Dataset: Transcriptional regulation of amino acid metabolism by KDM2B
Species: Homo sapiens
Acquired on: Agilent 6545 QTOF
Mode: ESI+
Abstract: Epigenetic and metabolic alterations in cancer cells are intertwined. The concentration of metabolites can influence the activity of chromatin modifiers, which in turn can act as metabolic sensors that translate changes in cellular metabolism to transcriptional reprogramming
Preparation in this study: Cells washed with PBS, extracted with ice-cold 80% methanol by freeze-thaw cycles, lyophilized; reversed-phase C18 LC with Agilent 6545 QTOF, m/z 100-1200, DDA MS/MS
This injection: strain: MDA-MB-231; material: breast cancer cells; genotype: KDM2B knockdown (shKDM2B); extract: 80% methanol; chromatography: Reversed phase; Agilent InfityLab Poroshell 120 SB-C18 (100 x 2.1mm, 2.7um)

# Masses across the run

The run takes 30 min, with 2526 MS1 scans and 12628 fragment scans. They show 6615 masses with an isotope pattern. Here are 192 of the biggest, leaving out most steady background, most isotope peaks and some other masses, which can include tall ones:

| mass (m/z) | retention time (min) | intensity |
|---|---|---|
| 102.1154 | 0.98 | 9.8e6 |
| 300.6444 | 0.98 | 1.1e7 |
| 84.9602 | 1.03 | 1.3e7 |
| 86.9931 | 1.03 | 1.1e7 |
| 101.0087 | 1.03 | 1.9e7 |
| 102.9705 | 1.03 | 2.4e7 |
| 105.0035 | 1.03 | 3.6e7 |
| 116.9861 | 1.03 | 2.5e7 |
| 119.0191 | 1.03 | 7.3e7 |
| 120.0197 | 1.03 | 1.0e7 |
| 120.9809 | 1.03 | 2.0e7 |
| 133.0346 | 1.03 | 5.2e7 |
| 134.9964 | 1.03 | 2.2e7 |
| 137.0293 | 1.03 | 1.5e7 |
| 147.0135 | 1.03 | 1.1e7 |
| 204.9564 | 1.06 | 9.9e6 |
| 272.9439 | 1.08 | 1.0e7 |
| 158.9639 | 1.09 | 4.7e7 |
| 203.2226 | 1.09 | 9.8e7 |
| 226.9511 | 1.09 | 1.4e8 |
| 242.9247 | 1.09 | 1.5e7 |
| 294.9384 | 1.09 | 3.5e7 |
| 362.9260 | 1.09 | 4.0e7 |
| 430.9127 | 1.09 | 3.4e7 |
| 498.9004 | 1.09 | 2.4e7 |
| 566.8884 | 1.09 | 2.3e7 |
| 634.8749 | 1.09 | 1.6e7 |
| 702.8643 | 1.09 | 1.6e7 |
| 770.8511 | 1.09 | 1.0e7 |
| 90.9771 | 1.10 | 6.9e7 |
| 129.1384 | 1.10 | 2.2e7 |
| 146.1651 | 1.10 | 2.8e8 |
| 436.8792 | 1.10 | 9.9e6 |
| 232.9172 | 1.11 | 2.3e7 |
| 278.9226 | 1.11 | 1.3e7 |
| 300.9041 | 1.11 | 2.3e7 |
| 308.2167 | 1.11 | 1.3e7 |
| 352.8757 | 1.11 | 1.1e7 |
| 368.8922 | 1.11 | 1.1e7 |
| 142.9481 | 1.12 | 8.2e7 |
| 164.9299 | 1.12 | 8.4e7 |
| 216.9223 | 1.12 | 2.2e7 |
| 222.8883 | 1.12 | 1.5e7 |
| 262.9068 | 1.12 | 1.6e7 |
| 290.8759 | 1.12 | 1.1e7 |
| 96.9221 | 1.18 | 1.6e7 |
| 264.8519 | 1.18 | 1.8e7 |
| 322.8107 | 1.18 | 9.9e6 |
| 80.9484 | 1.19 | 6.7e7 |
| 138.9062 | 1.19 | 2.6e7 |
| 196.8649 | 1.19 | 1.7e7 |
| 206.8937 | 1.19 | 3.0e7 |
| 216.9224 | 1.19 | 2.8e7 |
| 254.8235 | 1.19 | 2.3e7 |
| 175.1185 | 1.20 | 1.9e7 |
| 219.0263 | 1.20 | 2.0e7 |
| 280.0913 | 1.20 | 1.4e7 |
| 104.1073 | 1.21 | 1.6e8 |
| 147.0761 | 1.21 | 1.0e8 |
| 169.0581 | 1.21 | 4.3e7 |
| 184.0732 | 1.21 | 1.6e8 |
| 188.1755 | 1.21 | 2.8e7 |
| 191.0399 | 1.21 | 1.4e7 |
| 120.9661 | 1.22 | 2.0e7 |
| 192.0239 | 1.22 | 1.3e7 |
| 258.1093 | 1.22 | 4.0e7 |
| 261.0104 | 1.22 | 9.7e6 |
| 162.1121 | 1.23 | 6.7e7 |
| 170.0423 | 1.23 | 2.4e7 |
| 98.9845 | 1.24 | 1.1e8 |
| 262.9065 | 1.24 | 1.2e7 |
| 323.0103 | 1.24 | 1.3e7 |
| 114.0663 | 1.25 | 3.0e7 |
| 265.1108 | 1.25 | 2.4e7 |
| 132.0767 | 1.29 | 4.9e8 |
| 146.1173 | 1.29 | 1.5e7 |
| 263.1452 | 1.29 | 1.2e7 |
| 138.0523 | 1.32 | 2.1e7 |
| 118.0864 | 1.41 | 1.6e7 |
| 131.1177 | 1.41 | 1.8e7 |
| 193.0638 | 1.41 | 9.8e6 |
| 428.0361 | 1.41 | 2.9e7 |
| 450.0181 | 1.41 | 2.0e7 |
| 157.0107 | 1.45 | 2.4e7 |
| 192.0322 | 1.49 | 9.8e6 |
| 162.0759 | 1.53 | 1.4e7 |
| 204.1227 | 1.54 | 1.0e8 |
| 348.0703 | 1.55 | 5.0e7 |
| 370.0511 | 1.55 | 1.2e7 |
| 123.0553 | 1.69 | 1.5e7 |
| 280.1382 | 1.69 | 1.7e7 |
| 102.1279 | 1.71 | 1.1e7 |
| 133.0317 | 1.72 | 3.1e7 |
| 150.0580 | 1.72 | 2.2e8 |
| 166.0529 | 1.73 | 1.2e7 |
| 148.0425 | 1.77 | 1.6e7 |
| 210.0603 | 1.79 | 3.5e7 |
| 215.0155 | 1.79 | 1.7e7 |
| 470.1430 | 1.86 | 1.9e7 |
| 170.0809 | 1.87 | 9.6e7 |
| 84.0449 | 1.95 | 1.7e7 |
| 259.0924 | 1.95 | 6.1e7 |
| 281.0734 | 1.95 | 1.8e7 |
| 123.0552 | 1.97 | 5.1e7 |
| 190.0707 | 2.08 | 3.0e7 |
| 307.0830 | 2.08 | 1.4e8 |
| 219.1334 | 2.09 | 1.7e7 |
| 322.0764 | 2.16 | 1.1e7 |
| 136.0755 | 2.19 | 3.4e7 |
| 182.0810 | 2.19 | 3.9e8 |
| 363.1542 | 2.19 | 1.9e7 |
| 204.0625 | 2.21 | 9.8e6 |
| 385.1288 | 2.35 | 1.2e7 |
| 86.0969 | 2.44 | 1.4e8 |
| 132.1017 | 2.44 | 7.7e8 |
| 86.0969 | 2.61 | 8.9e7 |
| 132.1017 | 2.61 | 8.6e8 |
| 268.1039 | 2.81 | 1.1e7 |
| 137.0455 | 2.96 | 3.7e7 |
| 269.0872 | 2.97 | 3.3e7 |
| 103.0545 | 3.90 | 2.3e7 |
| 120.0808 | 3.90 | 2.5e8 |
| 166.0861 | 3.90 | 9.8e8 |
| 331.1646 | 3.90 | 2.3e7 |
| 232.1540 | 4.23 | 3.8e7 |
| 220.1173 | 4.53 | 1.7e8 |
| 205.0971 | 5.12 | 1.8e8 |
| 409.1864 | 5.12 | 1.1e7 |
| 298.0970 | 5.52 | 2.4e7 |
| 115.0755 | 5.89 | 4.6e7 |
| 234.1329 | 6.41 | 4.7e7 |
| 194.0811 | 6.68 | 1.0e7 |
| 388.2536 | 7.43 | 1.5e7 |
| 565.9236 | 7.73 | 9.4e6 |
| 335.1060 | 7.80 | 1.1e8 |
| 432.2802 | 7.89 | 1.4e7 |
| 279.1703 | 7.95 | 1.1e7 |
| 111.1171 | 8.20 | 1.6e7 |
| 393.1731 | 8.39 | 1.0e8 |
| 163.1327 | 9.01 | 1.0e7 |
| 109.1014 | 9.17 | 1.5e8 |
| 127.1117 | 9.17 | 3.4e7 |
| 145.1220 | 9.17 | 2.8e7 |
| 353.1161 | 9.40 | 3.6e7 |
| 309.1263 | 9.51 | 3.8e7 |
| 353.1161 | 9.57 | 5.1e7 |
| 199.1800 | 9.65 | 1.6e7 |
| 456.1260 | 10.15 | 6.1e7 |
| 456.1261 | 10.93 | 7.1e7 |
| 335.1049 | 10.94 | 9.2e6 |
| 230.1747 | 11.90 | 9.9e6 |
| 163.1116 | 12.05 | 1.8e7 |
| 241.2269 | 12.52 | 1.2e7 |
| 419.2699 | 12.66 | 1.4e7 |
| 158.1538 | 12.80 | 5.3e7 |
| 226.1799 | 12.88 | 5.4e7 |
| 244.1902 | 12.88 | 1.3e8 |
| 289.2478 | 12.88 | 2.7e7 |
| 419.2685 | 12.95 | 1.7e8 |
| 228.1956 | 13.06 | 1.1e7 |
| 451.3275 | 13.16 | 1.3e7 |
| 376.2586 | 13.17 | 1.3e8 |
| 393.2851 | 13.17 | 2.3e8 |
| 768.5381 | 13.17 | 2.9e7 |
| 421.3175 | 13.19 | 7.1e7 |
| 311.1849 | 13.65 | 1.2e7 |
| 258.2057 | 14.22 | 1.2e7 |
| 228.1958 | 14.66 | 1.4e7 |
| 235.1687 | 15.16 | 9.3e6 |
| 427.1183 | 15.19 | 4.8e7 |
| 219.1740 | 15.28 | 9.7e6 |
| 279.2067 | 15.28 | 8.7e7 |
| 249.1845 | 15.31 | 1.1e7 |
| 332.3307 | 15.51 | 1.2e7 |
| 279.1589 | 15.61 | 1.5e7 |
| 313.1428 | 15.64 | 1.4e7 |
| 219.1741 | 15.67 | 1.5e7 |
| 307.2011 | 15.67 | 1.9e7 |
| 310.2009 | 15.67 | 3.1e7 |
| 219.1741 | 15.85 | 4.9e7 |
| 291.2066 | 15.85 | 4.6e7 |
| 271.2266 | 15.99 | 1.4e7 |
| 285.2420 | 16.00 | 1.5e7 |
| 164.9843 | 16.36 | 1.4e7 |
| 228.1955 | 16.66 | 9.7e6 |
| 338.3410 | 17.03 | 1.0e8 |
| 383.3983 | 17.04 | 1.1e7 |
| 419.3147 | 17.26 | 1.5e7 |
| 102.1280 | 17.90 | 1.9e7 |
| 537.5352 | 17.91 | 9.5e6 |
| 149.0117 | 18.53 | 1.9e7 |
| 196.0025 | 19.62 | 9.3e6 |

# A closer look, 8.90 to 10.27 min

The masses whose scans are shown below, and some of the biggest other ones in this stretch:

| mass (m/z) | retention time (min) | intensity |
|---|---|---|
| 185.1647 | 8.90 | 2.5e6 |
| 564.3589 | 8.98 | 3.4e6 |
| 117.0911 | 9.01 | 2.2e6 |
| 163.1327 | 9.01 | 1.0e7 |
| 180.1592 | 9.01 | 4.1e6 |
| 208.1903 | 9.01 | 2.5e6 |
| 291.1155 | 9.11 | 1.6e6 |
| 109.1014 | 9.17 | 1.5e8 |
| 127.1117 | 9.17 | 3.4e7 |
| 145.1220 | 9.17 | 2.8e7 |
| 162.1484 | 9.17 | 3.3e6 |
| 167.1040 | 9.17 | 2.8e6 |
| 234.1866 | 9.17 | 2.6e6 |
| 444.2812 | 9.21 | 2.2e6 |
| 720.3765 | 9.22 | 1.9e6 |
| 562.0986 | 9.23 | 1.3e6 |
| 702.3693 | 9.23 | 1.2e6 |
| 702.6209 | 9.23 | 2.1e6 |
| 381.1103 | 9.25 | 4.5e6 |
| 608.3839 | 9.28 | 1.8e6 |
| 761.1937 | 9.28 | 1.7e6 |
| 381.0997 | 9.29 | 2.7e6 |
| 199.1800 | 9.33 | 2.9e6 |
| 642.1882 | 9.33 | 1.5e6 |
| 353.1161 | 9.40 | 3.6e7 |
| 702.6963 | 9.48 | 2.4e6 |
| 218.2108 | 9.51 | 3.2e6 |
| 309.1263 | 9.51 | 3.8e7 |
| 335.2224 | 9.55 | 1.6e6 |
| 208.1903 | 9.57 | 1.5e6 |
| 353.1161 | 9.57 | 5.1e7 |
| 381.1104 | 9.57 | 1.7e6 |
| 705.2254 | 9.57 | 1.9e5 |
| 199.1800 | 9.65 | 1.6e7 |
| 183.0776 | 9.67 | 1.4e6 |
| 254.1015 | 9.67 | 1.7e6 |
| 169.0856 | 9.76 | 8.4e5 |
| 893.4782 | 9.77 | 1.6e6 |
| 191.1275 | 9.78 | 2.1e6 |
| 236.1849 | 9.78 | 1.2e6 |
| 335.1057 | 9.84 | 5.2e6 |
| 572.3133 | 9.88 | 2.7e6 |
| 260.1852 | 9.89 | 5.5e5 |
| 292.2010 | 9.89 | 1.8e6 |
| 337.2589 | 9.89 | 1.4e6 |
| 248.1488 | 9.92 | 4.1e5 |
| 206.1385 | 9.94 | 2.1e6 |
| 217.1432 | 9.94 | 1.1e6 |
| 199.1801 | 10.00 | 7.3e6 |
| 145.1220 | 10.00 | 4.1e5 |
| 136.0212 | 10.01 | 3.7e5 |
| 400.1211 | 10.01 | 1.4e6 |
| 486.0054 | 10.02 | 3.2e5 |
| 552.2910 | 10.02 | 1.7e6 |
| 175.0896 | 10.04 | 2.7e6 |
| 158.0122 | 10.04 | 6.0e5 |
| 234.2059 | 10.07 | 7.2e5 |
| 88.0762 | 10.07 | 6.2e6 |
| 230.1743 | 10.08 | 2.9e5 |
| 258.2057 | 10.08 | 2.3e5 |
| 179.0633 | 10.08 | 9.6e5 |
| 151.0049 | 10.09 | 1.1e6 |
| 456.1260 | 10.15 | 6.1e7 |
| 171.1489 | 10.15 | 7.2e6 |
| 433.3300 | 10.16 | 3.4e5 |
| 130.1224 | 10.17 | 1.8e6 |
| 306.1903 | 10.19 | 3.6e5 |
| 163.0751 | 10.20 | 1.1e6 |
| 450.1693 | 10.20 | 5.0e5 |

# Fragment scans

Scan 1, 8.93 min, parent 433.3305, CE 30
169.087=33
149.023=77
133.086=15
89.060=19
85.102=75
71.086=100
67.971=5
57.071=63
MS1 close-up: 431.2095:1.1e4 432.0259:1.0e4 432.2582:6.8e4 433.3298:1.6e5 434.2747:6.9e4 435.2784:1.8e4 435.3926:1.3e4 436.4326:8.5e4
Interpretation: Ion C27H45O4+, likely [M+H]+ of C27H44O4; structure open.
Ranked candidates for C27H44O4 [M+H]+:
CC(C)CCCCCCCOC(=O)c1ccccc1C(=O)OCCCCCCC(C)C (14%)
2-O-decyl 1-O-nonyl benzene-1,2-dicarboxylate, CCCCCCCCCCOC(=O)c1ccccc1C(=O)OCCCCCCCCC (9%)
other (77%)
Fragment ions:
57.071 C4H9+
71.086 C5H11+
85.102 C6H13+
149.023 C8H5O3+
169.087 C9H13O3+

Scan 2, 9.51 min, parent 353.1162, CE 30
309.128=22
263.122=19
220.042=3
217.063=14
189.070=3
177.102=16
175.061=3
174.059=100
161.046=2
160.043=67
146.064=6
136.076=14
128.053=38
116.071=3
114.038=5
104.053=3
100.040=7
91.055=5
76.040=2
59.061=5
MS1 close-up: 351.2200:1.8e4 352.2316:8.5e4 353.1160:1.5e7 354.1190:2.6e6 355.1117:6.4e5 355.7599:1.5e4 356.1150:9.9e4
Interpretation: Tentatively Benzylpenicilloic acid, CC1(C)SC(C(NC(=O)Cc2ccccc2)C(=O)O)NC1C(=O)O (C16H20N2O5S, [M+H]+).
Ranked candidates for C16H20N2O5S [M+H]+:
Benzylpenicilloic acid, CC1(C)SC(C(NC(=O)Cc2ccccc2)C(=O)O)NC1C(=O)O (69%)
CC1(C)C(C(=O)O)N2C(=O)C(NC(=O)Cc3ccccc3)C2[SH]1O (7%)
other (24%)
Fragment ions:
59.061 C2H7N2+
91.055 C7H7+
100.040 C4H6NO2+
114.038 C5H8NS+
128.053 C6H10NS+
136.076 C8H10NO+
146.064 C6H12NOS+
160.043 C6H10NO2S+
174.059 C7H12NO2S+
263.122 C14H19N2OS+ (C2H2O4 lost)
309.128 C15H21N2O3S+ (CO2 lost)

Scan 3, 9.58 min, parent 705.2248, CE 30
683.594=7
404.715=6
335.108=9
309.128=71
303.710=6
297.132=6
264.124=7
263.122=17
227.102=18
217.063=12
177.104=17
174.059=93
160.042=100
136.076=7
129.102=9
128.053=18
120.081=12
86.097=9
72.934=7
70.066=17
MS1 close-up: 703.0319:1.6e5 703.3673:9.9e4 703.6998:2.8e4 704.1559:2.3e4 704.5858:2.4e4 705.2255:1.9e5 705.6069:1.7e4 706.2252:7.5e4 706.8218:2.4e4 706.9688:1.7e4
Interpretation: Comes out with scan 2, and together they fit one molecule, C16H20N2O5S, as [M+H]+ there and [2M+H]+ here. So this ion is probably C32H41N4O10S2+.
Fragment ions:
70.066 C4H8N+
86.097 C5H12N+
120.081 C8H10N+
128.053 C6H10NS+
129.102 C6H13N2O+
136.076 C8H10NO+
160.042 C6H10NO2S+
174.059 C7H12NO2S+
263.122 C14H19N2OS+
297.132 C19H21OS+
335.108 C24H15O2+

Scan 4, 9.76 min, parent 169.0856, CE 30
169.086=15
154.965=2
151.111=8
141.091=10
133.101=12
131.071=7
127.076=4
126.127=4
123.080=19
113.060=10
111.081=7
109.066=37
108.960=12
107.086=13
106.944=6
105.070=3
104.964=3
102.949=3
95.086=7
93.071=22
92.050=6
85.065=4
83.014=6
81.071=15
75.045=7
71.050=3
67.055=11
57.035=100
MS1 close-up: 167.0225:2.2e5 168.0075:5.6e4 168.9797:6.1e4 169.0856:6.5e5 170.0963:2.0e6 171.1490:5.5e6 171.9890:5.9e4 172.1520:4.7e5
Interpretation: Ion C9H13O3+, likely [M+H]+ of C9H12O3; structure open.
Ranked candidates for C9H12O3 [M+H]+:
prop-2-ynyl 2-methyl-3-oxopentanoate, C#CCOC(=O)C(C)C(=O)CC (26%)
other (74%)
Fragment ions:
57.035 C3H5O+
67.055 C5H7+
75.045 C3H7O2+ (C6H6O lost)
81.071 C6H9+ (C3H4O3 lost)
83.014 C4H3O2+ (C5H10O lost)
93.071 C7H9+ (C2H4O3 lost)
95.086 C7H11+ (C2H2O3 lost)
107.086 C8H11+ (CH2O3 lost)
109.066 C7H9O+ (C2H4O2 lost)
111.081 C7H11O+ (C2H2O2 lost)
113.060 C6H9O2+ (C3H4O lost)
123.080 C8H11O+ (CH2O2 lost)
131.071 C6H11O3+ (C3H2 lost)
141.091 C8H13O2+ (CO lost)
169.086 C9H13O3+ precursor

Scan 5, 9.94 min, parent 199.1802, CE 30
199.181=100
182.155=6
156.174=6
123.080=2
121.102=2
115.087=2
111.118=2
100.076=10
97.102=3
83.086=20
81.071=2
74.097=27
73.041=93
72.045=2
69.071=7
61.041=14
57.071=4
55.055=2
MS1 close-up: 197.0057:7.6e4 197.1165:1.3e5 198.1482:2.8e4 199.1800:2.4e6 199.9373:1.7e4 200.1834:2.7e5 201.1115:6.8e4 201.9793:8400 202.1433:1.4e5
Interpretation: Ion C11H23N2O+, likely [M+H]+ of C11H22N2O; structure open.
Ranked candidates for C11H22N2O [M+H]+:
3-cyclohexyl-1,1-diethylurea, CCN(CC)C(=O)NC1CCCCC1 (10%)
other (90%)
Fragment ions:
57.071 C4H9+
69.071 C5H9+
73.041 C2H5N2O+
74.097 C4H12N+
83.086 C6H11+
100.076 C5H10NO+ (C6H13N lost)
182.155 C11H20NO+ (NH3 lost)
199.181 C11H23N2O+ precursor

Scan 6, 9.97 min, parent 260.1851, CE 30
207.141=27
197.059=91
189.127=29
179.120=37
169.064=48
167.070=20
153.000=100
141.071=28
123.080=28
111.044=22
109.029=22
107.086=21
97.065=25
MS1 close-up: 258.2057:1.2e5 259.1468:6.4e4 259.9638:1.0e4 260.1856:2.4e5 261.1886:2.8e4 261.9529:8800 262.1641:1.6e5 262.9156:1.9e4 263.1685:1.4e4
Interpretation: Tentative composition C13H26NO4+. This scan alone may not settle the call. Much of the strong signal is not assigned to this ion.

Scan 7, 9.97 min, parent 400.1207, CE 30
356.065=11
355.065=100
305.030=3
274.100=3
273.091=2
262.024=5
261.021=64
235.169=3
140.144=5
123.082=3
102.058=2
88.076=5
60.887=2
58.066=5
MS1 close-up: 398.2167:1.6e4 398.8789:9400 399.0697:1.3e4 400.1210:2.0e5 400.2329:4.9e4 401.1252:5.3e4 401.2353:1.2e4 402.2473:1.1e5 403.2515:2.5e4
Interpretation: Mass differences fit C2H7N to 355.065. Small ions: 88.076 C4H10NO+. No formula scored well. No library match.

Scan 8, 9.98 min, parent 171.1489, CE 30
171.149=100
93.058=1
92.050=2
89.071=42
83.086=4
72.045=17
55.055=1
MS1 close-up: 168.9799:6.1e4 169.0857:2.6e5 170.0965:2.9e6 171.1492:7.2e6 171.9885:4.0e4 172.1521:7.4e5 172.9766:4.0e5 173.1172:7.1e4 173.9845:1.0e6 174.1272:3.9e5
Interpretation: Tentatively 3-Cyclohexyl-1,1-dimethylurea, CN(C)C(=O)NC1CCCCC1 (C9H18N2O, [M+H]+).
Ranked candidates for C9H18N2O [M+H]+:
3-Cyclohexyl-1,1-dimethylurea, CN(C)C(=O)NC1CCCCC1 (66%)
other (34%)
Fragment ions:
72.045 C3H6NO+ (C6H13N lost)
83.086 C6H11+ (C3H8N2O lost)
89.071 C3H9N2O+ (C6H10 lost)
171.149 C9H19N2O+ precursor

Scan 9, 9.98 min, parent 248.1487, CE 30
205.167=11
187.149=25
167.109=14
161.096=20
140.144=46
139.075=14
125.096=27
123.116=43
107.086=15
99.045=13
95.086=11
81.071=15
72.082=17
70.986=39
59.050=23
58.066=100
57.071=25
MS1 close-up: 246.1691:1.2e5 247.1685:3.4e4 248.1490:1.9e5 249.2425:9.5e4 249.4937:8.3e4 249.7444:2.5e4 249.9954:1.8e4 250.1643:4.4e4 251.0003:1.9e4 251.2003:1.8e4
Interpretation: Ion formula C11H22NO5+; adduct and structure open.
Fragment ions:
57.071 C4H9+
59.050 C3H7O+
81.071 C6H9+
95.086 C7H11+
99.045 C5H7O2+
107.086 C8H11+
123.116 C9H15+
125.096 C8H13O+
139.075 C8H11O2+

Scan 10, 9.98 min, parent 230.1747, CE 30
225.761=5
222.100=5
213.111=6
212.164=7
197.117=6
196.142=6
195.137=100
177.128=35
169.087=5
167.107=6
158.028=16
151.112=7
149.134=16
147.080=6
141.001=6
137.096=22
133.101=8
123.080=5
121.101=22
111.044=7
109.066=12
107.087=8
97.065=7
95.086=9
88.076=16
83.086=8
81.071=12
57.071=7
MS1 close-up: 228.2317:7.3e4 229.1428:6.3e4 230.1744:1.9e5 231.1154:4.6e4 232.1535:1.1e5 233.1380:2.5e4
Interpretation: Ion C12H24NO3+, likely [M+NH4]+ of C12H20O3; structure open.
Fragment ions:
57.071 C4H9+
81.071 C6H9+
83.086 C6H11+
95.086 C7H11+
97.065 C6H9O+
107.087 C8H11+
109.066 C7H9O+
111.044 C6H7O2+
121.101 C9H13+
123.080 C8H11O+
133.101 C10H13+
137.096 C9H13O+
149.134 C11H17+
151.112 C10H15O+
167.107 C10H15O2+
177.128 C12H17O+ (2 H2O + NH3 lost)
212.164 C12H22NO2+ (H2O lost)

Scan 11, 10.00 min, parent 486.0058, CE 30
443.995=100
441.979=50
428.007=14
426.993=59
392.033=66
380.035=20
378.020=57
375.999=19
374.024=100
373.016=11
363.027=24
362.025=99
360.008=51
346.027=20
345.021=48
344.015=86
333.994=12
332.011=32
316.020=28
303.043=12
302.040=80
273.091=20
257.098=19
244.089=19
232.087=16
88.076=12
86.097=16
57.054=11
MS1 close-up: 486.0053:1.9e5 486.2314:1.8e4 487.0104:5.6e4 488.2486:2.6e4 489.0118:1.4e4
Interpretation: Small ions: 88.076 C4H10NO+, 86.097 C5H12N+. Commonly read as 86.097 (leucine or isoleucine immonium), though other structures fit. No formula scored well. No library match.

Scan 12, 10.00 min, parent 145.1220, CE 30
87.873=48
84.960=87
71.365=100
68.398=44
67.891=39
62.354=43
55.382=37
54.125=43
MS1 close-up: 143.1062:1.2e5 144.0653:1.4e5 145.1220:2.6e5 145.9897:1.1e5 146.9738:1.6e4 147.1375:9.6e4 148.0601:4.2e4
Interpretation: Ion C8H17O2+, likely [M+H]+ of C8H16O2; structure open. Much of the strong signal is not assigned to this ion.

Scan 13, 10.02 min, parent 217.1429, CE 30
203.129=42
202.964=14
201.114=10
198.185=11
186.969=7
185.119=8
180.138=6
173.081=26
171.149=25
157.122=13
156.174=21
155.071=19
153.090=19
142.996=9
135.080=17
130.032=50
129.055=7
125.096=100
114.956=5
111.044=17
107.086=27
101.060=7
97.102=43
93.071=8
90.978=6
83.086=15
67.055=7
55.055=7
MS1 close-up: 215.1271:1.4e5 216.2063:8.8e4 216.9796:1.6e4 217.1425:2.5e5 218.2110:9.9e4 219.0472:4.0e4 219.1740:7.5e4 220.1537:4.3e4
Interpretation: Ion C11H21O4+, likely [M+H]+ of C11H20O4; structure open.
Ranked candidates for C11H20O4 [M+H]+:
Dimethyl azelate, COC(=O)CCCCCCCC(=O)OC (26%)
azelaic acid monoethyl ester, CCOC(=O)CCCCCCCC(=O)O (4%)
10-Methoxy-10-oxodecanoic acid, COC(=O)CCCCCCCCC(=O)O (3%)
other (67%)
Fragment ions:
55.055 C4H7+
67.055 C5H7+
83.086 C6H11+
93.071 C7H9+
97.102 C7H13+
101.060 C5H9O2+
107.086 C8H11+
111.044 C6H7O2+
125.096 C8H13O+ (C3H8O3 lost)
129.055 C6H9O3+ (C5H12O lost)
135.080 C9H11O+
155.071 C8H11O3+
157.122 C9H17O2+ (C2H4O2 lost)
173.081 C8H13O4+ (C3H8 lost)
185.119 C10H17O3+ (CH4O lost)
203.129 C10H19O4+ (CH2 lost)

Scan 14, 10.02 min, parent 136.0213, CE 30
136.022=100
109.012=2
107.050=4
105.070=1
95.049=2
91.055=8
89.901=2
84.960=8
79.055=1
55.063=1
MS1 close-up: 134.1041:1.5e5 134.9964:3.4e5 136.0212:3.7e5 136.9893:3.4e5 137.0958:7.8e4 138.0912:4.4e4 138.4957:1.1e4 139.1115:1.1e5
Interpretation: Tentative composition C7H6NS+.

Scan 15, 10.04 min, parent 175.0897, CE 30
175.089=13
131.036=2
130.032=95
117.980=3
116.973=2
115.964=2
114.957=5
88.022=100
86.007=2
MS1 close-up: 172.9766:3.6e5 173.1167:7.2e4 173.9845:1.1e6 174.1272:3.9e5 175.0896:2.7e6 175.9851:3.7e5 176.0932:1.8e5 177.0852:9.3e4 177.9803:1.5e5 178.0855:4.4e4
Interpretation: Ion C7H15N2OS+, likely [M+H]+ of C7H14N2OS; structure open.
Ranked candidates for C7H14N2OS [M+H]+:
N,N-dimethylmorpholine-4-carbothioamide, CN(C)C(=S)N1CCOCC1 (37%)
other (63%)
Fragment ions:
88.022 C3H6NS+ (C4H9NO lost)
130.032 C5H8NOS+ (C2H7N lost)
175.089 C7H15N2OS+ precursor

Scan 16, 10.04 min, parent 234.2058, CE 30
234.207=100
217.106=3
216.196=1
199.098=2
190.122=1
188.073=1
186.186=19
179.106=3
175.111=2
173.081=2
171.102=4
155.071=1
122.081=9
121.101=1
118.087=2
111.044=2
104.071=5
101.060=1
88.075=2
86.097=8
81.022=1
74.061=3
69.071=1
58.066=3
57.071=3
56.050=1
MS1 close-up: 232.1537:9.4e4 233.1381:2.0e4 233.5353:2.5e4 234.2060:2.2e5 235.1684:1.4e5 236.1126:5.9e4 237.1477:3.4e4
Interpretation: Ion formula C12H28NO3+; adduct and structure open.
Ranked candidates for C12H28NO3 [M]+:
CCCCCCCC[N+](CO)(CO)CCO (in silico) (6%)
CCCCCCCC[N+](O)(CCO)CCO (in silico) (5%)
other (89%)
Fragment ions:
56.050 C3H6N+
57.071 C4H9+
58.066 C3H8N+
74.061 C3H8NO+
86.097 C5H12N+
88.075 C4H10NO+
101.060 C5H9O2+
104.071 C4H10NO2+
118.087 C5H12NO2+
121.101 C9H13+
122.081 C4H12NO3+
186.186 C11H24NO+ (CH4O2 lost)
216.196 C12H26NO2+ (H2O lost)
234.207 C12H28NO3+ precursor

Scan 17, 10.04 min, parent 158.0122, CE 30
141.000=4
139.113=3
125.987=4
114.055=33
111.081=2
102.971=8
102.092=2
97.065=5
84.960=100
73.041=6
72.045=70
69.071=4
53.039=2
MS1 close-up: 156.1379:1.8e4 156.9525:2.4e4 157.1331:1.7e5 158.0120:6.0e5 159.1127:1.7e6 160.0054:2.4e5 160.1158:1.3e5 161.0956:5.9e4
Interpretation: No formula scored well. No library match.

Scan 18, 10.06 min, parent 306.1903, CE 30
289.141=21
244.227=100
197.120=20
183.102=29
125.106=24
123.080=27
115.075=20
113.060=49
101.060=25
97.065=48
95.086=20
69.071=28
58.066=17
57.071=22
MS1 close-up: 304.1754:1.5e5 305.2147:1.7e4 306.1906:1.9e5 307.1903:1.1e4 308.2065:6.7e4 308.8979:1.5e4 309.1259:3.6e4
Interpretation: Tentative composition C14H28NO6+. This scan alone may not settle the call.
Fragment ions:
57.071 C4H9+
69.071 C5H9+
95.086 C7H11+
97.065 C6H9O+
101.060 C5H9O2+
113.060 C6H9O2+
115.075 C6H11O2+
123.080 C8H11O+

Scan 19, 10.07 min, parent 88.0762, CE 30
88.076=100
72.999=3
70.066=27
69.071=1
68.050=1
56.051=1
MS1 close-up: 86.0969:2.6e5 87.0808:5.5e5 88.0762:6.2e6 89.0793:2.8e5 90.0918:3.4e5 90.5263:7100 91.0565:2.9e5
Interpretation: Ion formula C4H10NO+; adduct and structure open.
Ranked candidates:
Diethanolamine, OCCNCCO as [M+H-H2O]+ (28%)
1,2-dimethylaziridin-2-ol, CN1CC1(C)O as [M+H]+ (5%)
2-(1-Aziridinyl)ethanol, OCCN1CC1 as [M+H]+ (4%)
other (63%)
Fragment ions:
70.066 C4H8N+ (H2O lost)
88.076 C4H10NO+ precursor

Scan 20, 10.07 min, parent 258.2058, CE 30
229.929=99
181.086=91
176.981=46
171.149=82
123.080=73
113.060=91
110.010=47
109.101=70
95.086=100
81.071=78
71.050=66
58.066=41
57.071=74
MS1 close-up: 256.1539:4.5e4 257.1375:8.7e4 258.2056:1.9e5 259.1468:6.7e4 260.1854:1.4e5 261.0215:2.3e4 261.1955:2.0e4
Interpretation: Ion formula C14H28NO3+; adduct and structure open.
Ranked candidates for C14H27NO3 [M+H]+:
N-Lauroylglycine, CCCCCCCCCCCC(=O)NCC(=O)O (13%)
other (87%)
Fragment ions:
57.071 C4H9+
58.066 C3H8N+
71.050 C4H7O+
81.071 C6H9+
95.086 C7H11+
109.101 C8H13+
113.060 C6H9O2+
123.080 C8H11O+

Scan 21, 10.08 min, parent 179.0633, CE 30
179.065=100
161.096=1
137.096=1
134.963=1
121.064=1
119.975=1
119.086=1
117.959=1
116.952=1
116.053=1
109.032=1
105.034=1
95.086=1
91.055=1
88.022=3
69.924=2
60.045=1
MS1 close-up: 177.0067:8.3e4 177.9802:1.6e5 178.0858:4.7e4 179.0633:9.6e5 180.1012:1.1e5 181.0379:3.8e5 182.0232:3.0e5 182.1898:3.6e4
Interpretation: Reads as inorganic or metal-containing ion. This scan alone may not settle the call.

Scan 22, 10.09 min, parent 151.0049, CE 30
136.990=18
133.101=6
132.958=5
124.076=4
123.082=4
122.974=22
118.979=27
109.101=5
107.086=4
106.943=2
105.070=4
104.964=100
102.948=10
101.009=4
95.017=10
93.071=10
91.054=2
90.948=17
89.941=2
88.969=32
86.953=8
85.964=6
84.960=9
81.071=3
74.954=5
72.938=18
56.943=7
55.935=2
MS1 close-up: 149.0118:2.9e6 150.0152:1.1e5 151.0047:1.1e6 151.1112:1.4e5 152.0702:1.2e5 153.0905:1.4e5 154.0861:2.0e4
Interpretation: Reads as inorganic or metal-containing ion.

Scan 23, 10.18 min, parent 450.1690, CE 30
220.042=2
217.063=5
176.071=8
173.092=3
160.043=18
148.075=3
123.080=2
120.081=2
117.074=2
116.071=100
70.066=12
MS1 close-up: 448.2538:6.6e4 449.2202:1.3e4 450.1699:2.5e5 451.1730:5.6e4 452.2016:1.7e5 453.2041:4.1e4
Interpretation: Ion formula C21H28N3O6S+; adduct and structure open.
Fragment ions:
70.066 C4H8N+
116.071 C5H10NO2+
160.043 C6H10NO2S+
176.071 C10H10NO2+

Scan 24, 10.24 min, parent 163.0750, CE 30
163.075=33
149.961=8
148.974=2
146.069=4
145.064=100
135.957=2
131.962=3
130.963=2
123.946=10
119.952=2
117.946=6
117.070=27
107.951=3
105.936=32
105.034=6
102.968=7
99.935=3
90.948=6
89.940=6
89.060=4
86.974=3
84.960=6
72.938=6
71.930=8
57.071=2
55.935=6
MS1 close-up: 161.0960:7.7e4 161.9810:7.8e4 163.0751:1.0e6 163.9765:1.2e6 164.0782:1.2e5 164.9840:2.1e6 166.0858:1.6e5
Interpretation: Ion C10H11O2+, likely [M+H]+ of C10H10O2; structure open.
Fragment ions:
105.034 C7H5O+ (C3H6O lost)
117.070 C9H9+ (CH2O2 lost)
145.064 C10H9O+ (H2O lost)
163.075 C10H11O2+ precursor

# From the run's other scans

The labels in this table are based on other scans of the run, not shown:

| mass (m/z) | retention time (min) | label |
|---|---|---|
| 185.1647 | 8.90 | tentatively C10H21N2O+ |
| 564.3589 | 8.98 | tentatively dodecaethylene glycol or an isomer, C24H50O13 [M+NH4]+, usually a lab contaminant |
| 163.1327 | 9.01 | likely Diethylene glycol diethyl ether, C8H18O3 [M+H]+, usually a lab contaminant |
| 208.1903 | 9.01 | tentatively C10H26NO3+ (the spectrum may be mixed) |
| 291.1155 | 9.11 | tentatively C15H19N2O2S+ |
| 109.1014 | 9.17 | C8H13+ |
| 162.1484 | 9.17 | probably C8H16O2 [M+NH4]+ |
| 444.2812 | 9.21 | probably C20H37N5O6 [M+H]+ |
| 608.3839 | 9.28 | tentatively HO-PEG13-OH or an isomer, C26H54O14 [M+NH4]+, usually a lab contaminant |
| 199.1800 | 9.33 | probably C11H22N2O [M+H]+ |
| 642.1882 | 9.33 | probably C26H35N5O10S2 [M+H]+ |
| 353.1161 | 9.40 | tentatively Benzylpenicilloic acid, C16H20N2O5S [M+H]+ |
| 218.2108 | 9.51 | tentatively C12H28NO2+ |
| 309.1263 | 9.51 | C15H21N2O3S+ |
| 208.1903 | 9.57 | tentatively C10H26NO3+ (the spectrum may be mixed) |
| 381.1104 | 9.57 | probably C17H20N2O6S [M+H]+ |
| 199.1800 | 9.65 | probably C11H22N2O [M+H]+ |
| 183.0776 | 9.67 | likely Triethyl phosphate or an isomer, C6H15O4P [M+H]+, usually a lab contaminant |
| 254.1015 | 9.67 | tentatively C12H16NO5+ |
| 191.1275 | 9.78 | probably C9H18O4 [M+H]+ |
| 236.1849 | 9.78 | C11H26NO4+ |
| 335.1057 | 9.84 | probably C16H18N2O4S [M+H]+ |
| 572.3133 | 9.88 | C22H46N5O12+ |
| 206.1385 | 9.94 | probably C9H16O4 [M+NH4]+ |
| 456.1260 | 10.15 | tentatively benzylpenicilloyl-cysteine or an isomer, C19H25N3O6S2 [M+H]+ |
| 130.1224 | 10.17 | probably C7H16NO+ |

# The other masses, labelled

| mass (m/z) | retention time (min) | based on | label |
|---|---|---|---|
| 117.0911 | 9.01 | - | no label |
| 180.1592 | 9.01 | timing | probably [M+NH4]+ of the molecule that gives 163.1327 (likely Diethylene glycol diethyl ether), usually a lab contaminant |
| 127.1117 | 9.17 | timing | probably [M+H-H2O]+ of the molecule that gives 162.1484 (C8H16O2) |
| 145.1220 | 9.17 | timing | probably [M+H]+ of the molecule that gives 162.1484 (C8H16O2) |
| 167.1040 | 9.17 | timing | probably [M+Na]+ of the molecule that gives 162.1484 (C8H16O2) |
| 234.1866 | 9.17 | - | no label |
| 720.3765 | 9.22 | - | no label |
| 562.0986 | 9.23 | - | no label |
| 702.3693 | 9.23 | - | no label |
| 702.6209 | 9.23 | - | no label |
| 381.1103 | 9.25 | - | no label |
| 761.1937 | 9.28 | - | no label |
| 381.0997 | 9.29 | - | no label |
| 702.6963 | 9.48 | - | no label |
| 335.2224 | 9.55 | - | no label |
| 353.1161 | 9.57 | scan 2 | tentatively Benzylpenicilloic acid, C16H20N2O5S [M+H]+ |
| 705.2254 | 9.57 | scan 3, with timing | probably [2M+H]+ of the molecule that gives 353.1161 (tentatively Benzylpenicilloic acid) |
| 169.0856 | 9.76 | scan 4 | probably C9H12O3 [M+H]+ |
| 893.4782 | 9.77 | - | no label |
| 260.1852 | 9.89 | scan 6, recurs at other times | tentatively C13H26NO4+ (the spectrum may be mixed) (perhaps background, or a peak's tail) |
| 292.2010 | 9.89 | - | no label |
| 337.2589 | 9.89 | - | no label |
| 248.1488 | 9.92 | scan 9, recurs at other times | C11H22NO5+ (perhaps background, or a peak's tail) |
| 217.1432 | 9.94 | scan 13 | probably C11H20O4 [M+H]+ |
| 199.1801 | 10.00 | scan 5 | probably C11H22N2O [M+H]+ |
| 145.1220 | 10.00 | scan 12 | probably C8H16O2 [M+H]+ (the spectrum may be mixed) |
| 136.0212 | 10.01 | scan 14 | tentatively C7H6NS+ |
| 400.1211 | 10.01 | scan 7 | no label |
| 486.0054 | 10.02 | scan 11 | no label |
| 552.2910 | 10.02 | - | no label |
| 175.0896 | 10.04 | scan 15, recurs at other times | probably C7H14N2OS [M+H]+ (perhaps background, or a peak's tail) |
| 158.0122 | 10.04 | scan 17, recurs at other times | no label (perhaps background, or a peak's tail) |
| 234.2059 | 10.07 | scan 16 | C12H28NO3+ |
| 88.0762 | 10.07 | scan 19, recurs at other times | C4H10NO+ (perhaps background, or a peak's tail) |
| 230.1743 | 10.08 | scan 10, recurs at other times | probably C12H20O3 [M+NH4]+ (perhaps background, or a peak's tail) |
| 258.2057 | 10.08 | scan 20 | C14H28NO3+ |
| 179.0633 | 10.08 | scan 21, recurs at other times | probably an inorganic or metal-containing ion (perhaps background, or a peak's tail) |
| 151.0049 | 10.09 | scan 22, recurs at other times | probably an inorganic or metal-containing ion (perhaps background, or a peak's tail) |
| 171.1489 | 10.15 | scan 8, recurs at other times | tentatively 3-Cyclohexyl-1,1-dimethylurea, C9H18N2O [M+H]+ (perhaps background, or a peak's tail) |
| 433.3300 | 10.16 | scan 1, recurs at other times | probably C27H44O4 [M+H]+ (perhaps background, or a peak's tail) |
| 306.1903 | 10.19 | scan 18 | tentatively C14H28NO6+ |
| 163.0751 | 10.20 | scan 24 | probably C10H10O2 [M+H]+ |
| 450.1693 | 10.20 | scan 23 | C21H28N3O6S+ |

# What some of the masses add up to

- At 9.01 min, 2 masses probably come from one molecule, likely Diethylene glycol diethyl ether (C8H18O3), usually a lab contaminant: 163.1327 [M+H]+ and 180.1592 [M+NH4]+.
- At 9.17 min, 4 masses probably come from one molecule, C8H16O2: 162.1484 [M+NH4]+, 145.1220 [M+H]+, 167.1040 [M+Na]+ and 127.1117 [M+H-H2O]+.
- At 9.57 min, 2 masses probably come from one molecule, tentatively Benzylpenicilloic acid (C16H20N2O5S): 353.1161 [M+H]+ and 705.2254 [2M+H]+.